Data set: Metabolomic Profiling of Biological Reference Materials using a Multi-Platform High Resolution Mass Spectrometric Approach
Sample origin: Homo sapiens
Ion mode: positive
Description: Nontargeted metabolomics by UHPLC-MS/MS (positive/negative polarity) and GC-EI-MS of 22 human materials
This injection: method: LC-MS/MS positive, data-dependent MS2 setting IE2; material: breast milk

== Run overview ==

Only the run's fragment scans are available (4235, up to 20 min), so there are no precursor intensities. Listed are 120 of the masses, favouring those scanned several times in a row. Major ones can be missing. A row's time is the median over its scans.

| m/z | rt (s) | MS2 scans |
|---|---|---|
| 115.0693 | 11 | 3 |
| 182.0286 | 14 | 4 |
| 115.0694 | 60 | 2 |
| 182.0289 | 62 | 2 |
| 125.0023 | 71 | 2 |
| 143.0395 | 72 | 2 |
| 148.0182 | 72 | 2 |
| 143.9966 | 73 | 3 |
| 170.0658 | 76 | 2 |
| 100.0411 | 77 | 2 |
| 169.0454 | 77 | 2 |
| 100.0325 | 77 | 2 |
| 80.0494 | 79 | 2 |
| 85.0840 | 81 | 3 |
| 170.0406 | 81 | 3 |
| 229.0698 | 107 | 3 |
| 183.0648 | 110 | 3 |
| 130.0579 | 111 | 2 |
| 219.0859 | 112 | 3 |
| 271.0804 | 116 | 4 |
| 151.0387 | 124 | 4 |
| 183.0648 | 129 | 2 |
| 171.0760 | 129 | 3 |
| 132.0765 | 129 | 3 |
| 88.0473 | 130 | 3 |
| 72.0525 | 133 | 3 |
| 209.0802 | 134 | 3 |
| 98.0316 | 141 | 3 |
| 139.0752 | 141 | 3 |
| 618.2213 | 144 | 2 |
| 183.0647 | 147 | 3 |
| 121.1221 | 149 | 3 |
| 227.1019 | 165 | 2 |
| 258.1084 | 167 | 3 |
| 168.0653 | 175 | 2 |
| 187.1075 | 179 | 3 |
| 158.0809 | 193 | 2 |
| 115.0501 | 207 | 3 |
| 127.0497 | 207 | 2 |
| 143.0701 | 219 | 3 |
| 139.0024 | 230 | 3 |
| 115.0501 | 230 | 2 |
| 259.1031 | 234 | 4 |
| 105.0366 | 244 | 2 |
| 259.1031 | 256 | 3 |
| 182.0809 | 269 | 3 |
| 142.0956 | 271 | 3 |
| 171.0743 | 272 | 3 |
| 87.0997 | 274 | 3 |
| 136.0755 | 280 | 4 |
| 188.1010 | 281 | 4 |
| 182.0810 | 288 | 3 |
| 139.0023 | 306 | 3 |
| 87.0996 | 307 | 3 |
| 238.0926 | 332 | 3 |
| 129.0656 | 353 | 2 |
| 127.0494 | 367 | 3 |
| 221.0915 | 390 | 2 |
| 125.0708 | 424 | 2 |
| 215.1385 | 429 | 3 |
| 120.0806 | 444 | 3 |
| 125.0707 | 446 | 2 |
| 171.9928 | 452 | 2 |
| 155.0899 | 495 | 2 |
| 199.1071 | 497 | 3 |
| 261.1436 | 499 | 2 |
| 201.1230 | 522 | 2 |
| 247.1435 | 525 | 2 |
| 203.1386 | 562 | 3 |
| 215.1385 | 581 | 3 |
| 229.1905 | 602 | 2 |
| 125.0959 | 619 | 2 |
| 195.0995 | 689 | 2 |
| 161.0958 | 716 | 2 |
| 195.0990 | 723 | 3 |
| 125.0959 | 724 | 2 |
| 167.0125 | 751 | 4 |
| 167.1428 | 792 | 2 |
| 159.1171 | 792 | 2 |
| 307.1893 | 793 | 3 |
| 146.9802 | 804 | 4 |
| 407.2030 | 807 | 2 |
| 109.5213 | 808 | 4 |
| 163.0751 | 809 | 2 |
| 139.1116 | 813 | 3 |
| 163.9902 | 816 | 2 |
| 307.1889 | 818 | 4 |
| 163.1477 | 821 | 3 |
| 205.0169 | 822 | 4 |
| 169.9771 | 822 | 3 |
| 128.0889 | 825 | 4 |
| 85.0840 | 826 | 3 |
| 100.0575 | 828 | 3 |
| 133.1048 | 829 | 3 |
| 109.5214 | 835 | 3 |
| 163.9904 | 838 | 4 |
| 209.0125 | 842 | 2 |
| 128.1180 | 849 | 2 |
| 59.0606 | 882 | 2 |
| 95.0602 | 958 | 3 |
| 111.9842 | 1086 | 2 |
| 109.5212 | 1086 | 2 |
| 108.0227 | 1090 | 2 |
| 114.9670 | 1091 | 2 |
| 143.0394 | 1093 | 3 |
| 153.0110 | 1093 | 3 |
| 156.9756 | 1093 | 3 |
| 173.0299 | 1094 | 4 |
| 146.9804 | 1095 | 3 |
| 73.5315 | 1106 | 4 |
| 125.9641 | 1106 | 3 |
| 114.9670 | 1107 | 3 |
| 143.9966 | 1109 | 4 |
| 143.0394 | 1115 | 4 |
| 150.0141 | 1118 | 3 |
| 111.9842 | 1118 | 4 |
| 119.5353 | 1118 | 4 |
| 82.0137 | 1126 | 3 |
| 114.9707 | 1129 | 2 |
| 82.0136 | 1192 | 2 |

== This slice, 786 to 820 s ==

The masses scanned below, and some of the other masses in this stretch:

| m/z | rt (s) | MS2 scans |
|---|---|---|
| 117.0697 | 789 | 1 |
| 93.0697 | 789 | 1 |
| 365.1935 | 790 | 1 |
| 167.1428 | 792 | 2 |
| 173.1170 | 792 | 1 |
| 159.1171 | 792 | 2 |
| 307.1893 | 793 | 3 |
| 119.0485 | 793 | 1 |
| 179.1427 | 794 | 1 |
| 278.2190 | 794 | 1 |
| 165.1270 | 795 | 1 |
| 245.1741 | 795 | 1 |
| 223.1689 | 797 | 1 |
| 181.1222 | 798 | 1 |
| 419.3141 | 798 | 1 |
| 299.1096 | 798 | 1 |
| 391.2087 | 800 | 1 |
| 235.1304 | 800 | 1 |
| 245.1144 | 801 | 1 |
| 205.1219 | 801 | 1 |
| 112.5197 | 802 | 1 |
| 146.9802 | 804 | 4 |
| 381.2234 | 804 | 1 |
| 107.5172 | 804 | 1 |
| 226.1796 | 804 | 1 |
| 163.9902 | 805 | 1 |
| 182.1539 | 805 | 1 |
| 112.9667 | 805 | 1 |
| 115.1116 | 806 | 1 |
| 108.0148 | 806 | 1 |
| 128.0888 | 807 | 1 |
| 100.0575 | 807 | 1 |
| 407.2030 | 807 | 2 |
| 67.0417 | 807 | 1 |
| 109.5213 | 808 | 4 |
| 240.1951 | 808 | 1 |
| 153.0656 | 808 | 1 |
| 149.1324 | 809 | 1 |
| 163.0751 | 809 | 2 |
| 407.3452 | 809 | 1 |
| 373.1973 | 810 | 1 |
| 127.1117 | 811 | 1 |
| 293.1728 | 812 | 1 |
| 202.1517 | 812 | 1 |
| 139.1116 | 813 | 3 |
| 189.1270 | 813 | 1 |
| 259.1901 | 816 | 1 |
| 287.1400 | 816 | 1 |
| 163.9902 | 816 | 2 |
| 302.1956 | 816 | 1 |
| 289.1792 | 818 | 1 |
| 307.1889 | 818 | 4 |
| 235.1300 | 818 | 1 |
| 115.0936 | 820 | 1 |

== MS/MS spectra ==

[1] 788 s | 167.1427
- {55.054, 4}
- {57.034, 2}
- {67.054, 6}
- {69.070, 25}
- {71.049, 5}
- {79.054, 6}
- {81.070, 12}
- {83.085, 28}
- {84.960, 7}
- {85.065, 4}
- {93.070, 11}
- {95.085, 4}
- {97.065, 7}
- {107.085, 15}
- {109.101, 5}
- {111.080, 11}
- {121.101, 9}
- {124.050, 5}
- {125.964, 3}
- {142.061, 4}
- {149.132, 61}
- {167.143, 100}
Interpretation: Composition C11H19O+; not identified further. Estimated probability 1.00.
Peak assignments:
- 55.054: C4H7+ (loss of C7H12O)
- 67.054: C5H7+ (loss of C6H12O)
- 69.070: C5H9+ (loss of C6H10O)
- 71.049: C4H7O+ (loss of C7H12)
- 79.054: C6H7+ (loss of C5H12O)
- 81.070: C6H9+ (loss of C5H10O)
- 83.085: C6H11+ (loss of C5H8O)
- 85.065: C5H9O+ (loss of C6H10)
- 93.070: C7H9+ (loss of C4H10O)
- 95.085: C7H11+ (loss of C4H8O)
- 97.065: C6H9O+ (loss of C5H10)
- 107.085: C8H11+ (loss of C3H8O)
- 109.101: C8H13+ (loss of C3H6O)
- 111.080: C7H11O+ (loss of C4H8)
- 121.101: C9H13+ (loss of C2H6O)
- 149.132: C11H17+ (loss of H2O)
- 167.143: precursor

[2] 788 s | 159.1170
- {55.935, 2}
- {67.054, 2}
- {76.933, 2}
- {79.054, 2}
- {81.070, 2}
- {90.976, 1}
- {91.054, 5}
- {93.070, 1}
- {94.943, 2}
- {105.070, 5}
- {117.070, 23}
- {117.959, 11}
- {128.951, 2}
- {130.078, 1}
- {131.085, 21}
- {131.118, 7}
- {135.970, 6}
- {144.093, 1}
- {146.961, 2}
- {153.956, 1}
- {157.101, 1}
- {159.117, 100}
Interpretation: Composition C12H15+; not identified further. Estimated probability 0.96.
Peak assignments:
- 67.054: C5H7+ (loss of C7H8)
- 79.054: C6H7+ (loss of C6H8)
- 81.070: C6H9+ (loss of C6H6)
- 91.054: C7H7+ (loss of C5H8)
- 93.070: C7H9+ (loss of C5H6)
- 105.070: C8H9+ (loss of C4H6)
- 117.070: C9H9+ (loss of C3H6)
- 131.085: C10H11+ (loss of C2H4)
- 159.117: precursor

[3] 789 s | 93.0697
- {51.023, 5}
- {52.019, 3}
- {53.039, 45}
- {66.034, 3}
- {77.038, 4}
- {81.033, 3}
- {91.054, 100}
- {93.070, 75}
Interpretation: Composition C7H9+; not identified further.

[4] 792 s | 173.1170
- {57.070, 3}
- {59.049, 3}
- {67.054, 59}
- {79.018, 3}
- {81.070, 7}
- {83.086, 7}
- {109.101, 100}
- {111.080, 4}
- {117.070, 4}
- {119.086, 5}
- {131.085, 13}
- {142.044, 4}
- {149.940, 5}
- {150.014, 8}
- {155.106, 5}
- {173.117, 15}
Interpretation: Composition C9H17O3+; not identified further. Estimated probability 1.00.
Peak assignments:
- 67.054: C5H7+ (loss of C4H10O3)
- 81.070: C6H9+ (loss of C3H8O3)
- 83.086: C6H11+ (loss of C3H6O3)
- 109.101: C8H13+ (loss of CH2O2 + H2O)
- 111.080: C7H11O+ (loss of C2H6O2)
- 119.086: C9H11+ (loss of 3 H2O)
- 155.106: C9H15O2+ (loss of H2O)
- 173.117: precursor

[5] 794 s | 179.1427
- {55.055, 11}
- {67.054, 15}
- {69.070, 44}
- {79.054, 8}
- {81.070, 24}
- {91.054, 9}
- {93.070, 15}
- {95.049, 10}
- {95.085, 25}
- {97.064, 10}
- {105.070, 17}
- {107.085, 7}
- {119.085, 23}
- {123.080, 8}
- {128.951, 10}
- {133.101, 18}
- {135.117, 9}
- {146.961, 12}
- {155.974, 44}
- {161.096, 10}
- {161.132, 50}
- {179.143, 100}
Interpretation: Composition C12H19O+; not identified further. Estimated probability 1.00.
Peak assignments:
- 55.055: C4H7+ (loss of C8H12O)
- 67.054: C5H7+ (loss of C7H12O)
- 69.070: C5H9+ (loss of C7H10O)
- 79.054: C6H7+ (loss of C6H12O)
- 81.070: C6H9+ (loss of C6H10O)
- 91.054: C7H7+ (loss of C5H12O)
- 93.070: C7H9+ (loss of C5H10O)
- 95.049: C6H7O+ (loss of C6H12)
- 95.085: C7H11+ (loss of C5H8O)
- 97.064: C6H9O+ (loss of C6H10)
- 105.070: C8H9+ (loss of C4H10O)
- 107.085: C8H11+ (loss of C4H8O)
- 119.085: C9H11+ (loss of C3H8O)
- 123.080: C8H11O+ (loss of C4H8)
- 133.101: C10H13+ (loss of C2H6O)
- 135.117: C10H15+ (loss of C2H4O)
- 161.132: C12H17+ (loss of H2O)
- 179.143: precursor

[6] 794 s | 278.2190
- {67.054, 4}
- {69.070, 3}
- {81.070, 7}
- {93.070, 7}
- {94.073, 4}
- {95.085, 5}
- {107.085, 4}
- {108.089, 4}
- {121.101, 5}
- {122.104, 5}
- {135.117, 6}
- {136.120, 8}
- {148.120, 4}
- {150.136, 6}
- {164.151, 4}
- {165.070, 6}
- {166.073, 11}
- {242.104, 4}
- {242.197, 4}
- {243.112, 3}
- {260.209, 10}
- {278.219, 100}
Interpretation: Composition C18H29O2+; not identified further. The selected precursor is its M+1 isotope peak.

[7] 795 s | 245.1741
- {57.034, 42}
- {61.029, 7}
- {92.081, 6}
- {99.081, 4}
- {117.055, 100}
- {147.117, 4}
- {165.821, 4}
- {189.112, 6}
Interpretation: C13H25O4+; most likely C13H24O4 as [M+H]+. No structure assigned. Estimated probability 0.86.
Peak assignments:
- 57.034: C3H5O+ (loss of C10H20O3)
- 61.029: C2H5O2+ (loss of C11H20O2)
- 117.055: C5H9O3+ (loss of C8H16O)
- 189.112: C9H17O4+ (loss of C4H8)

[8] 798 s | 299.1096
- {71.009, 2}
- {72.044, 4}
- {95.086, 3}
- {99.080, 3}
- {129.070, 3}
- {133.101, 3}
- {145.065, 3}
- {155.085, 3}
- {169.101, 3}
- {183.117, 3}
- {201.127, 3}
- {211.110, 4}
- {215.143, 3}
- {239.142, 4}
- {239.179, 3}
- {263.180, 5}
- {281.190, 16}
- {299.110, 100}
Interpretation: Composition C12H20NaO7+; not identified further. This scan alone may not settle the call.

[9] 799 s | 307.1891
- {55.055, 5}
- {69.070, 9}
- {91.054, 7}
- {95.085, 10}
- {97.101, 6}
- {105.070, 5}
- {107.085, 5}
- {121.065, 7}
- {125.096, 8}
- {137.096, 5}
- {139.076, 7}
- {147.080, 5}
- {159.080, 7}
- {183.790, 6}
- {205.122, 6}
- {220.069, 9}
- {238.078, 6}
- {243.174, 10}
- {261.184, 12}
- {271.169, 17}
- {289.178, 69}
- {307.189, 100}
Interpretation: Tentative composition C18H27O4+. Estimated probability 0.88.
Peak assignments:
- 55.055: C4H7+
- 69.070: C5H9+
- 91.054: C7H7+
- 95.085: C7H11+
- 97.101: C7H13+
- 105.070: C8H9+
- 107.085: C8H11+
- 121.065: C8H9O+ (loss of C10H18O3)
- 125.096: C8H13O+ (loss of C10H14O3)
- 137.096: C9H13O+ (loss of C9H14O3)
- 139.076: C8H11O2+ (loss of C10H16O2)
- 147.080: C10H11O+ (loss of C8H16O3)
- 159.080: C11H11O+ (loss of C7H16O3)
- 205.122: C13H17O2+ (loss of C5H10O2)
- 243.174: C17H23O+ (loss of CH2O2 + H2O)
- 261.184: C17H25O2+ (loss of CH2O2)
- 271.169: C18H23O2+ (loss of 2 H2O)
- 307.189: precursor

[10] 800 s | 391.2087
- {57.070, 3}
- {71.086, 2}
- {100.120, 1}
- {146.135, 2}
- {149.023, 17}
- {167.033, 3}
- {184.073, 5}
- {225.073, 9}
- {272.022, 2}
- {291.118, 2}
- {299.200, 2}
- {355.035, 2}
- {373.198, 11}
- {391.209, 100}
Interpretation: C20H32NaO6+; most likely C20H32O6 as [M+Na]+. No structure assigned. Estimated probability 0.99. Class: Fatty Acyls.
Peak assignments:
- 57.070: C4H9+
- 71.086: C5H11+
- 149.023: C8H5O3+
- 167.033: C8H7O4+
- 225.073: C9H14NaO5+ (loss of C11H18O)
- 299.200: C20H27O2+
- 373.198: C20H30NaO5+ (loss of H2O)
- 391.209: precursor

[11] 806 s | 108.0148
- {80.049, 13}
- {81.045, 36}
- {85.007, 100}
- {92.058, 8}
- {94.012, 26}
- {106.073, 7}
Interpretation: No confident match or formula.

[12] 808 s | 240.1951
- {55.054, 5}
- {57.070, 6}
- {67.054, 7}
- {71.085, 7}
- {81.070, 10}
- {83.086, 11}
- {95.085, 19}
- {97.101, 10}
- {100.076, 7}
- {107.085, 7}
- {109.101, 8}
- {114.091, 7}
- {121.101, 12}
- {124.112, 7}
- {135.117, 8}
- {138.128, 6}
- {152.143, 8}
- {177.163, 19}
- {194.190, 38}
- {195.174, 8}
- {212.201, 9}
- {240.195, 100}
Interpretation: Composition C14H26NO2+; not identified further. Estimated probability 1.00.
Candidates, with the chance of each:
- 14-amino-14-oxotetradecanoic acid, NC(=O)CCCCCCCCCCCCC(=O)O as [M+H-H2O]+ (in silico) 11%
- azacyclopentadecane-2,15-dione, O=C1CCCCCCCCCCCCC(=O)N1 as [M+H]+ 9%
- 13-cyanotridecanoic acid, N#CCCCCCCCCCCCCC(=O)O as [M+H]+ 5%
- not listed 75%
Peak assignments:
- 55.054: C4H7+ (loss of C10H19NO2)
- 57.070: C4H9+ (loss of C10H17NO2)
- 67.054: C5H7+ (loss of C9H19NO2)
- 71.085: C5H11+ (loss of C9H15NO2)
- 81.070: C6H9+ (loss of C8H17NO2)
- 83.086: C6H11+ (loss of C8H15NO2)
- 95.085: C7H11+ (loss of C7H15NO2)
- 97.101: C7H13+ (loss of C7H13NO2)
- 100.076: C5H10NO+ (loss of C9H16O)
- 107.085: C8H11+ (loss of C6H15NO2)
- 109.101: C8H13+ (loss of C6H13NO2)
- 114.091: C6H12NO+ (loss of C8H14O)
- 121.101: C9H13+ (loss of C5H13NO2)
- 124.112: C8H14N+ (loss of C6H12O2)
- 135.117: C10H15+ (loss of C4H11NO2)
- 138.128: C9H16N+ (loss of C5H10O2)
- 152.143: C10H18N+ (loss of C4H8O2)
- 177.163: C13H21+ (loss of CH5NO2)
- 194.190: C13H24N+ (loss of CH2O2)
- 195.174: C13H23O+ (loss of CH3NO)
- 212.201: C13H26NO+ (loss of CO)
- 240.195: precursor

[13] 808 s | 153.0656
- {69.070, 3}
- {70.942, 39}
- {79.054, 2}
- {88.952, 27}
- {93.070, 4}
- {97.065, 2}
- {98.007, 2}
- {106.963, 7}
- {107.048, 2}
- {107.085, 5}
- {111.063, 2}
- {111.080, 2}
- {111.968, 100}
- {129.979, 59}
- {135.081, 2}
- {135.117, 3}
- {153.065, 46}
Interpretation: Tentative composition C7H9N2O2+. This spectrum alone may not be enough to confirm it. Some main peaks are unassigned, so the spectrum may be mixed.

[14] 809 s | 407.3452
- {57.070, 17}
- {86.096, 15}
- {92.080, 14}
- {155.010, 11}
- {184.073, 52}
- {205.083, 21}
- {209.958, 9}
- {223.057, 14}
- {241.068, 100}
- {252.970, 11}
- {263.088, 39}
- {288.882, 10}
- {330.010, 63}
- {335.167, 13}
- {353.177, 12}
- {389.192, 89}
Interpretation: Low-mass fragments fit 86.096 C5H12N+, 57.070 C4H9+.

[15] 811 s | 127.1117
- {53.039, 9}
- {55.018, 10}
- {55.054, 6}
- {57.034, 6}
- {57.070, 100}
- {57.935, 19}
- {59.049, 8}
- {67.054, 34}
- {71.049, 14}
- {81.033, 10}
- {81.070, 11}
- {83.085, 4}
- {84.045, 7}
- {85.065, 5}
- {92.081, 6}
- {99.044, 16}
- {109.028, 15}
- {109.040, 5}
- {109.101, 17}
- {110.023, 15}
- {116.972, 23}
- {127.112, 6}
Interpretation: Composition C8H15O+; not identified further. Estimated probability 1.00.
Candidates for C8H16O2 [M+H-H2O]+, with the chance of each:
- octanoate, CCCCCCCC(=O)O 37%
- Valproic acid, CCCC(CCC)C(=O)O 25%
- 2-Methylheptanoic acid, CCCCCC(C)C(=O)O 5%
- 6-Methylheptanoic acid, CC(C)CCCCC(=O)O 3%
- not listed 30%
Peak assignments:
- 53.039: C4H5+ (loss of C4H10O)
- 55.018: C3H3O+ (loss of C5H12)
- 55.054: C4H7+ (loss of C4H8O)
- 57.034: C3H5O+ (loss of C5H10)
- 57.070: C4H9+ (loss of C4H6O)
- 59.049: C3H7O+ (loss of C5H8)
- 67.054: C5H7+ (loss of C3H8O)
- 71.049: C4H7O+ (loss of C4H8)
- 81.070: C6H9+ (loss of C2H6O)
- 85.065: C5H9O+ (loss of C3H6)
- 109.101: C8H13+ (loss of H2O)
- 127.112: precursor

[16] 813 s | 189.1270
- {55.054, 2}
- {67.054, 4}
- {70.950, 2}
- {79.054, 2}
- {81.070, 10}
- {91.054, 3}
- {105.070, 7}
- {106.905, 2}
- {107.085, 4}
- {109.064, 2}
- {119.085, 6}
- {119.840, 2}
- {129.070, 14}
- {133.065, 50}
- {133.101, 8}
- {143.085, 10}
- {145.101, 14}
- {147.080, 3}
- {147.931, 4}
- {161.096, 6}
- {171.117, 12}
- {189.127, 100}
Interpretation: Composition C13H17O+; not identified further. This scan alone may not settle the call. Estimated probability 0.97.
Peak assignments:
- 67.054: C5H7+ (loss of C8H10O)
- 79.054: C6H7+ (loss of C7H10O)
- 81.070: C6H9+ (loss of C7H8O)
- 91.054: C7H7+ (loss of C6H10O)
- 105.070: C8H9+ (loss of C5H8O)
- 107.085: C8H11+ (loss of C5H6O)
- 119.085: C9H11+ (loss of C4H6O)
- 129.070: C10H9+ (loss of C3H8O)
- 133.065: C9H9O+ (loss of C4H8)
- 133.101: C10H13+ (loss of C3H4O)
- 143.085: C11H11+ (loss of C2H6O)
- 145.101: C11H13+ (loss of C2H4O)
- 147.080: C10H11O+ (loss of C3H6)
- 161.096: C11H13O+ (loss of C2H4)
- 171.117: C13H15+ (loss of H2O)
- 189.127: precursor

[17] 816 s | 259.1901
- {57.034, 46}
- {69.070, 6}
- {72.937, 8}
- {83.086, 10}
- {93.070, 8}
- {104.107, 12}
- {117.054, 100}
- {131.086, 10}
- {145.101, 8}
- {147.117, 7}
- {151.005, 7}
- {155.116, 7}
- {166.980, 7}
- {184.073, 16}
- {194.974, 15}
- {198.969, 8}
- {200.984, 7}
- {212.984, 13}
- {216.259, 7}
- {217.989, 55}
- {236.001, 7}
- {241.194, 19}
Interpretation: Tentative composition C14H27O4+. Estimated probability 0.86.
Candidates for C14H26O4 [M+H]+, with the chance of each:
- Tetradecanedioic acid, O=C(O)CCCCCCCCCCCCC(=O)O 25%
- not listed 75%
Peak assignments:
- 57.034: C3H5O+
- 69.070: C5H9+ (loss of C9H18O4)
- 83.086: C6H11+ (loss of C8H16O4)
- 93.070: C7H9+
- 117.054: C5H9O3+ (loss of C9H18O)
- 131.086: C10H11+
- 145.101: C11H13+
- 147.117: C11H15+

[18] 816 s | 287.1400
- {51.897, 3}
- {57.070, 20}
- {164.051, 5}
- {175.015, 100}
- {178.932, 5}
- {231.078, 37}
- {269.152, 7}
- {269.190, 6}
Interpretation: C14H24O4P+; most likely C14H23O4P as [M+H]+. No structure assigned. Estimated probability 0.97.
Peak assignments:
- 57.070: C4H9+
- 175.015: C6H8O4P+ (loss of C8H16)
- 231.078: C10H16O4P+ (loss of C4H8)

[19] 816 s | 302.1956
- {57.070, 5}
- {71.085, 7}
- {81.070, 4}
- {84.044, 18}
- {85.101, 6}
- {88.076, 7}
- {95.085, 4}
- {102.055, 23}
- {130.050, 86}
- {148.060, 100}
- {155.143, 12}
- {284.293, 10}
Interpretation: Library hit: Glu-C10:0; C15H27NO5; [M+H]+; CCCCCCCCCC(=O)NC(CCC(=O)O)C(=O)O.
Peak assignments:
- 57.070: C4H9+ (piece *CCCC)
- 71.085: C5H11+ (piece *CCCCC)
- 81.070: C6H9+
- 84.044: C4H6NO+
- 85.101: C6H13+ (piece *CCCCCC)
- 95.085: C7H11+
- 102.055: C4H8NO2+
- 130.050: C5H8NO3+ (loss of C10H20O2)
- 148.060: C5H10NO4+ (piece *NC(CCC(=O)O)C(=O)O)
- 155.143: C10H19O+ (piece *C(=O)CCCCCCCCC)

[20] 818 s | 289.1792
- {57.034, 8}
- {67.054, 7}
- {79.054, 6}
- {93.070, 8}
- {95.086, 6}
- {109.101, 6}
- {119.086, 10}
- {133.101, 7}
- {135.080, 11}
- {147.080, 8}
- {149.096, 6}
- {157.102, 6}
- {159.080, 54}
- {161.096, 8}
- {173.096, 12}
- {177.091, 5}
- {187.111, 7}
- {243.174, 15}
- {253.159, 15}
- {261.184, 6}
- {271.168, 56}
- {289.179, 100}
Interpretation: Composition C18H25O3+; not identified further. Estimated probability 1.00.
Peak assignments:
- 57.034: C3H5O+
- 67.054: C5H7+
- 79.054: C6H7+
- 93.070: C7H9+ (loss of C11H16O3)
- 95.086: C7H11+ (loss of C11H14O3)
- 109.101: C8H13+ (loss of C10H12O3)
- 119.086: C9H11+ (loss of C9H14O3)
- 133.101: C10H13+ (loss of C8H12O3)
- 135.080: C9H11O+ (loss of C9H14O2)
- 147.080: C10H11O+ (loss of C8H14O2)
- 149.096: C10H13O+ (loss of C8H12O2)
- 157.102: C12H13+ (loss of C6H12O3)
- 159.080: C11H11O+ (loss of C7H14O2)
- 161.096: C11H13O+ (loss of C7H12O2)
- 173.096: C12H13O+ (loss of C6H12O2)
- 177.091: C11H13O2+ (loss of C7H12O)
- 187.111: C13H15O+ (loss of C5H10O2)
- 243.174: C17H23O+ (loss of CH2O2)
- 253.159: C18H21O+ (loss of 2 H2O)
- 261.184: C17H25O2+ (loss of CO)
- 271.168: C18H23O2+ (loss of H2O)
- 289.179: precursor

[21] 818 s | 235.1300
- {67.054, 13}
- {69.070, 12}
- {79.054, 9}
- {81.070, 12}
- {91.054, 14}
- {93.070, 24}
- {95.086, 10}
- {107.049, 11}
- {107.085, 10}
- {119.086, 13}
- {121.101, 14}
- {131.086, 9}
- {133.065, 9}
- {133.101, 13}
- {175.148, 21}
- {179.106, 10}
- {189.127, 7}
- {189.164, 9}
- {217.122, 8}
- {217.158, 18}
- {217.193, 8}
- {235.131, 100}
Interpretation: Composition C12H20NaO3+; not identified further. Another ion of the same compound would help confirm this. Estimated probability 0.96.
Peak assignments:
- 67.054: C5H7+ (loss of C7H13NaO3)
- 69.070: C5H9+ (loss of C7H11NaO3)
- 79.054: C6H7+ (loss of C6H13NaO3)
- 81.070: C6H9+ (loss of C6H11NaO3)
- 91.054: C7H7+
- 93.070: C7H9+ (loss of C5H11NaO3)
- 95.086: C7H11+ (loss of C5H9NaO3)
- 107.049: C7H7O+
- 107.085: C8H11+ (loss of C4H9NaO3)
- 119.086: C9H11+
- 121.101: C9H13+ (loss of C3H7NaO3)
- 131.086: C10H11+
- 133.065: C9H9O+
- 133.101: C10H13+
- 179.106: C11H15O2+
- 235.131: precursor

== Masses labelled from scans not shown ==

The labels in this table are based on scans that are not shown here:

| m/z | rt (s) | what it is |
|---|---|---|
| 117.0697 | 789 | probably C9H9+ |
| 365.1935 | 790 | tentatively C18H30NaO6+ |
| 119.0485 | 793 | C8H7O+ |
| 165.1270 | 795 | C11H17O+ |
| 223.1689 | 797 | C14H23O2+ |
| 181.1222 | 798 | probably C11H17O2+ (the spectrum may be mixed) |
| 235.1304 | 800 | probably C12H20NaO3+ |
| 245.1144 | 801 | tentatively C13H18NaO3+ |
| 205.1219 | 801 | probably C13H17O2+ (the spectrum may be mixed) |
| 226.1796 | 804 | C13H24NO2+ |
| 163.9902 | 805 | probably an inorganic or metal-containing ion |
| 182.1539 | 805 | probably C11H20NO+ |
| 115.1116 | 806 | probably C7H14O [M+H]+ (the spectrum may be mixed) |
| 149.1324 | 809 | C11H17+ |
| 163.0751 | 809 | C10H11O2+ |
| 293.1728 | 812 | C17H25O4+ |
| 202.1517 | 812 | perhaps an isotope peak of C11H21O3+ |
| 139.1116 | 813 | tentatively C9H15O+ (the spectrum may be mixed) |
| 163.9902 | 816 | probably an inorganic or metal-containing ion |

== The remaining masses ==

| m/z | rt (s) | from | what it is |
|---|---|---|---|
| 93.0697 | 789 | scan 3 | probably C7H9+ |
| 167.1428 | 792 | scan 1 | C11H19O+ |
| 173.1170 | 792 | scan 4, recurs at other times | C9H17O3+ (perhaps background, or a peak's tail) |
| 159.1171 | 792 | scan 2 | C12H15+ |
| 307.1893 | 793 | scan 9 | tentatively C18H27O4+ |
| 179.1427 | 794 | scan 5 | C12H19O+ |
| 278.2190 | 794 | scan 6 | perhaps an isotope peak of C18H29O2+ |
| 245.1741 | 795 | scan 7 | probably C13H24O4 [M+H]+ |
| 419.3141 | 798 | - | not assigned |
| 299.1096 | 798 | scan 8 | probably C12H20NaO7+ |
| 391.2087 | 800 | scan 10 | probably C20H32O6 [M+Na]+ |
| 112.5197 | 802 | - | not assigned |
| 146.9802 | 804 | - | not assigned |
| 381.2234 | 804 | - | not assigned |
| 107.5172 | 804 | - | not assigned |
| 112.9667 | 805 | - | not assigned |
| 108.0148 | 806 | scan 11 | not assigned |
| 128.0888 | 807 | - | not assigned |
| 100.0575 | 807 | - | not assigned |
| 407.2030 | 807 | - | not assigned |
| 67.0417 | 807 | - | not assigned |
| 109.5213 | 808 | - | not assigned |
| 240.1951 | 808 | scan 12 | C14H26NO2+ |
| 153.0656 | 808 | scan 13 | tentatively C7H9N2O2+ (the spectrum may be mixed) |
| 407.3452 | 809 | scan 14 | not assigned |
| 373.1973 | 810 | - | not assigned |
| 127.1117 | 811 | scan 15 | C8H15O+ |
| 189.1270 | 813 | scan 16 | probably C13H17O+ |
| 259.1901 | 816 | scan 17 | tentatively C14H27O4+ |
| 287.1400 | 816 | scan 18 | probably C14H23O4P [M+H]+ |
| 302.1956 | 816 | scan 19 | putatively Glu-C10:0, C15H27NO5 [M+H]+ |
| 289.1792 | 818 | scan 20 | C18H25O3+ |
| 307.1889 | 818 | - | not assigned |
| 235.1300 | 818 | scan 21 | probably C12H20NaO3+ |
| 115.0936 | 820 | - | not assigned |